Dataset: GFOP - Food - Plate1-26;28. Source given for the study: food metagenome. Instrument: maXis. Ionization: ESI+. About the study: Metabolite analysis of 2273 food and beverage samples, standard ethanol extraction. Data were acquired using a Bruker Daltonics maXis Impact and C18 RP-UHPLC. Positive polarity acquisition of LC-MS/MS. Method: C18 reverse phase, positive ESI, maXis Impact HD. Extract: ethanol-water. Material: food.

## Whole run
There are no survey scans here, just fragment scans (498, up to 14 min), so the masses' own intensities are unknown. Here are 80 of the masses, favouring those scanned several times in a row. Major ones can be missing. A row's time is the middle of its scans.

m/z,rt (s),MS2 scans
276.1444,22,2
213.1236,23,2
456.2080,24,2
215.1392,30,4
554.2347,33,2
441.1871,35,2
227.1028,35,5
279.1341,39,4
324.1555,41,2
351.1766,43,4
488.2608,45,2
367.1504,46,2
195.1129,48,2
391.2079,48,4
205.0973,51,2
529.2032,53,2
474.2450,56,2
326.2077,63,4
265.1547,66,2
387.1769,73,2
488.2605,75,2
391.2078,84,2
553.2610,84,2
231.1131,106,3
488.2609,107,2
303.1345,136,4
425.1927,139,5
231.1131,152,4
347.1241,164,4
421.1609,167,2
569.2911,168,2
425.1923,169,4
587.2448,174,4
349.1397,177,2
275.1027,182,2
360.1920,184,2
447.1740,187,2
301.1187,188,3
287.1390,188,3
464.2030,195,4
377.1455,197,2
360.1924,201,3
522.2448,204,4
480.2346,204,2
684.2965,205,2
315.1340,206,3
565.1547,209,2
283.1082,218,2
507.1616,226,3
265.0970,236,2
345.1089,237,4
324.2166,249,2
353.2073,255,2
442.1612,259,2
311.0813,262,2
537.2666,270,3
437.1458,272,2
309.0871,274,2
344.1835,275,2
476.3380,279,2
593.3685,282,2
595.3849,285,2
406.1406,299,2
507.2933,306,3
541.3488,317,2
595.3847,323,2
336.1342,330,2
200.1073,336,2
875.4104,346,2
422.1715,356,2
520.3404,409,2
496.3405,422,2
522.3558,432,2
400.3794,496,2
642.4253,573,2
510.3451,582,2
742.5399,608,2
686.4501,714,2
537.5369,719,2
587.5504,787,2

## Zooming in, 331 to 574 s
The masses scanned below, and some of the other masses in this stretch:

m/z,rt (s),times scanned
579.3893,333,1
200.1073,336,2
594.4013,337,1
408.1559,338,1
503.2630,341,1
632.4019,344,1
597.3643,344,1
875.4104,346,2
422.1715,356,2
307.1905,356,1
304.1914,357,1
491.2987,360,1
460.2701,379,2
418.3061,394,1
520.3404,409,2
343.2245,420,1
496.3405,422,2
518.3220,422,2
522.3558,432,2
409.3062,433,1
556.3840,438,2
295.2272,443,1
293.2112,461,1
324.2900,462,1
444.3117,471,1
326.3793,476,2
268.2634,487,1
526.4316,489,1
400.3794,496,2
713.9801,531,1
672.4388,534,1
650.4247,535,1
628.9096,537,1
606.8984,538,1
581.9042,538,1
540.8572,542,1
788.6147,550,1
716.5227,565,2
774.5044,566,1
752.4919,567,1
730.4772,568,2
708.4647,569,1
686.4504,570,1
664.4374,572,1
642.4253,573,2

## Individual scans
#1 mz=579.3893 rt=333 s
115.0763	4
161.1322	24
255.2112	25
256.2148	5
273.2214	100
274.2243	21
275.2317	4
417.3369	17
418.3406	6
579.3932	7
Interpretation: [M+H]+ of C33H54O8; probably Timosaponin a1, CC1CCC2(OC1)OC1CC3C4CCC5CC(OC6OC(CO)C(O)C(O)C6O)CCC5(C)C4CCC3(C)C1C2C or a near isomer. Estimated probability 0.72.
Possible structures (probability): Timosaponin a1, CC1CCC2(OC1)OC1CC3C4CCC5CC(OC6OC(CO)C(O)C(O)C6O)CCC5(C)C4CCC3(C)C1C2C as [M+H]+ (0.18); Asparagoside B, CC(CCC1(O)OC2CC3C4CCC5CC(O)CCC5(C)C4CCC3(C)C2C1C)COC1OC(CO)C(O)C(O)C1O as [M+H-H2O]+ (0.07); none of these (0.75)
Peaks: 161.1322 C12H17+; 255.2112 C19H27+; 273.2214 C19H29O+; 417.3369 C27H45O3+ loss of C6H10O5; 579.3932 precursor

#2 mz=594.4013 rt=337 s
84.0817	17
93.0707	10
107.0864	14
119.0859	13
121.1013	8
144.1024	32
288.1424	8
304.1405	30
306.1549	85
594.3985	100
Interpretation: Low-mass fragments fit 144.1024 C7H14NO2+, 121.1013 C9H13+, 119.0859 C9H11+.

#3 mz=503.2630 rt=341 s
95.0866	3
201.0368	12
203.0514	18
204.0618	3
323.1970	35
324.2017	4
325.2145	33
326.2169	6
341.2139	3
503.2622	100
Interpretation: C26H40NaO8+; most likely C26H40O8 as [M+Na]+. No structure assigned.

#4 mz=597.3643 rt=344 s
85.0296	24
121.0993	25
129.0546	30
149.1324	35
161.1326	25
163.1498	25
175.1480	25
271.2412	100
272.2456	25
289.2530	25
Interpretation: The ion is C32H53O10+.

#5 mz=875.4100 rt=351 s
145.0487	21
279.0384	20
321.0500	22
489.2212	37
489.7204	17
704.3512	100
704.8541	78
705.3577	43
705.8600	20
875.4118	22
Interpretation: Not annotated.

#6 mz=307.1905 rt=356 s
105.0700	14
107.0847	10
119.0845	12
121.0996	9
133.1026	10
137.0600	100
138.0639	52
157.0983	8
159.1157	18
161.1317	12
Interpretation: Tentative composition C18H27O4+. A better scan would help confirm this. Estimated probability 0.75.
Peaks: 105.0700 C8H9+; 107.0847 C8H11+; 137.0600 C8H9O2+ loss of C10H18O2

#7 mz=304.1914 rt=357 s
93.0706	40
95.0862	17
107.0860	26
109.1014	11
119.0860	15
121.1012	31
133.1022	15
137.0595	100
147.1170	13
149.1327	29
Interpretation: Tentative composition C18H26NO3+. Estimated probability 0.59.
Peaks: 93.0706 C7H9+; 95.0862 C7H11+; 107.0860 C8H11+ loss of C10H15NO3; 109.1014 C8H13+ loss of C10H13NO3; 119.0860 C9H11+ loss of C9H15NO3; 121.1012 C9H13+ loss of C9H13NO3; 133.1022 C10H13+ loss of C8H13NO3; 137.0595 C8H9O2+ loss of C10H17NO; 147.1170 C11H15+ loss of C7H11NO3; 149.1327 C11H17+ loss of C7H9NO3

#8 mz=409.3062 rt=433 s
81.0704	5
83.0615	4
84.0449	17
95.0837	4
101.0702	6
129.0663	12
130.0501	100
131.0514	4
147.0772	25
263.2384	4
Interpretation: A weak lead: FA 18:2 amide of glutamine, C23H40N2O4, [M+H]+. Estimated probability 0.54.
Peaks: 81.0704 C6H9+; 84.0449 C4H6NO+; 101.0702 C4H9N2O+; 129.0663 C5H9N2O2+; 130.0501 C5H8NO3+; 147.0772 C5H11N2O3+; 263.2384 C18H31O+ loss of C5H10N2O3

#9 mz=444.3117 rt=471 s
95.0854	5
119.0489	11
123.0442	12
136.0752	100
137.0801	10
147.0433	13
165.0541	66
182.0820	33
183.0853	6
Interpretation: A weak lead: FA 18:2 amide of tyrosine, C27H41NO4, [M+H]+. Estimated probability 0.59.
Peaks: 95.0854 C7H11+; 119.0489 C8H7O+; 123.0442 C7H7O2+; 136.0752 C8H10NO+; 147.0433 C9H7O2+; 165.0541 C9H9O3+; 182.0820 C9H12NO3+

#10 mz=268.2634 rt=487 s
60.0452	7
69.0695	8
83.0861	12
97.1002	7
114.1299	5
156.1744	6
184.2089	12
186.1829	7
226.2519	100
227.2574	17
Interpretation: Tentative composition C17H34NO+. The call may need more than this one scan.

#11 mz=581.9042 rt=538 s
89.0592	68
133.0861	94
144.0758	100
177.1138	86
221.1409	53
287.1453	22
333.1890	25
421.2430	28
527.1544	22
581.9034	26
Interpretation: Low-mass fragments fit 133.0861 C6H13O3+, 89.0592 C4H9O2+. Often a marker: 133.0861 (polyethylene glycol unit), 89.0592 (polyethylene glycol unit); isomers are possible.

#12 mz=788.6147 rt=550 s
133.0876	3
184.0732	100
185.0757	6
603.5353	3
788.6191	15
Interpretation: [M+H]+ of PC 36:1, C44H86NO8P. Estimated probability 0.92.
Peaks: 184.0732 C5H15NO4P+; 788.6191 precursor

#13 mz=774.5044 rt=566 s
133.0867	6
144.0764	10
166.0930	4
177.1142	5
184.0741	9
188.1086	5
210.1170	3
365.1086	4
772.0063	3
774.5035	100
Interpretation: Level 3: PC 36:8 | C44H72NO8P | [M+H]+.
Peaks: 184.0741 C5H15NO4P+; 774.5035 precursor

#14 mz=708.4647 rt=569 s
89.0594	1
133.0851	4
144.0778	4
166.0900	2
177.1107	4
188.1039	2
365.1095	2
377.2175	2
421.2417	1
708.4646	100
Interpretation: Low-mass fragments fit 89.0594 C4H9O2+. Often a marker: 89.0594 (polyethylene glycol unit); isomers are possible.

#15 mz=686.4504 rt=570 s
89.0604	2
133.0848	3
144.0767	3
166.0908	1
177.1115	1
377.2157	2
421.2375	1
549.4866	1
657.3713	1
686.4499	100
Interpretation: Low-mass fragments fit 144.0767 C5H10N3O2+, 89.0604 C4H9O2+. Often a marker: 89.0604 (polyethylene glycol unit); isomers are possible.

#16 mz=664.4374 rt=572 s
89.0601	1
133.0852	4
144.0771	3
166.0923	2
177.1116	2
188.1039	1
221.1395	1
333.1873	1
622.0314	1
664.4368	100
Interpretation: Low-mass fragments fit 144.0771 C5H10N3O2+, 89.0601 C4H9O2+. Often a marker: 89.0601 (polyethylene glycol unit); isomers are possible.

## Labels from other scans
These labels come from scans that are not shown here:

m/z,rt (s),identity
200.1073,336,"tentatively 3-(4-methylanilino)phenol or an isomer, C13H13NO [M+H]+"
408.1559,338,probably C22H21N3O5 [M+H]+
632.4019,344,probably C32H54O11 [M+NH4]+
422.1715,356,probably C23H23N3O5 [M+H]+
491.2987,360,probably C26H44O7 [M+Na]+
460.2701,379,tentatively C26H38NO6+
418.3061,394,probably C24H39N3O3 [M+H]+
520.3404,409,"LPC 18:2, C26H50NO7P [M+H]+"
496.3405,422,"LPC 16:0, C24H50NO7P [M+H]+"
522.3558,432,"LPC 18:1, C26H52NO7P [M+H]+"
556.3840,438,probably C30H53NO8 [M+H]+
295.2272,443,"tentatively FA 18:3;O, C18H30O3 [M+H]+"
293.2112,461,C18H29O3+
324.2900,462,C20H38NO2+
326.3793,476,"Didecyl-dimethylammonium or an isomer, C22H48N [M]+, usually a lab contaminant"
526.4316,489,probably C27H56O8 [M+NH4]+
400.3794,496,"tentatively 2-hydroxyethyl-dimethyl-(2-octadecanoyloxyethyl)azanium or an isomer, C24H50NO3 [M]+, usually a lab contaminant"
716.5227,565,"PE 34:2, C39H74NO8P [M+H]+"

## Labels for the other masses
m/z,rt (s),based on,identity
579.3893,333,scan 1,"likely Timosaponin a1 or an isomer, C33H54O8 [M+H]+"
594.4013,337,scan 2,unlabelled
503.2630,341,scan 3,probably C26H40O8 [M+Na]+
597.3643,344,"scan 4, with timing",probably [M+H-H2O]+ of the molecule that gives 632.4019 (C32H54O11)
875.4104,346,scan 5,unlabelled
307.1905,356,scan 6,tentatively C18H27O4+
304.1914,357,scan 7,tentatively C18H26NO3+
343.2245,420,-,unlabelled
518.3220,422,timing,probably [M+Na]+ of the molecule that gives 496.3405 (LPC 16:0)
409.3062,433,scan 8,"tentatively FA 18:2 amide of glutamine, C23H40N2O4 [M+H]+"
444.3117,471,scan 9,"tentatively FA 18:2 amide of tyrosine, C27H41NO4 [M+H]+"
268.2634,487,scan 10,tentatively C17H34NO+
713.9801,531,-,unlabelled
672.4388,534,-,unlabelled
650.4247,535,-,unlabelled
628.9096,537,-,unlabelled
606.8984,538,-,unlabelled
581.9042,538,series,"probably an ethoxylated polymer, in a series with steps of C2H4O"
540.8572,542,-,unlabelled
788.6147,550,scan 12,"PC 36:1, C44H86NO8P [M+H]+"
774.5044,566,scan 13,"PC 36:8, C44H72NO8P [M+H]+, though it lies in a PEG-type series"
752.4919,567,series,"probably an ethoxylated polymer, in a series with steps of C2H4O"
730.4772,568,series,"probably an ethoxylated polymer, in a series with steps of C2H4O"
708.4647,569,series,"probably an ethoxylated polymer, in a series with steps of C2H4O"
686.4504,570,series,"probably an ethoxylated polymer, in a series with steps of C2H4O"
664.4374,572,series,"probably an ethoxylated polymer, in a series with steps of C2H4O"
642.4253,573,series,"probably an ethoxylated polymer, in a series with steps of C2H4O"

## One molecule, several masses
- At 344 s, 2 masses probably come from one molecule, C32H54O11: 632.4019 [M+NH4]+ and 597.3643 [M+H-H2O]+.
- At 422 s, 2 masses probably come from one molecule, LPC 16:0 (C24H50NO7P): 496.3405 [M+H]+ and 518.3220 [M+Na]+.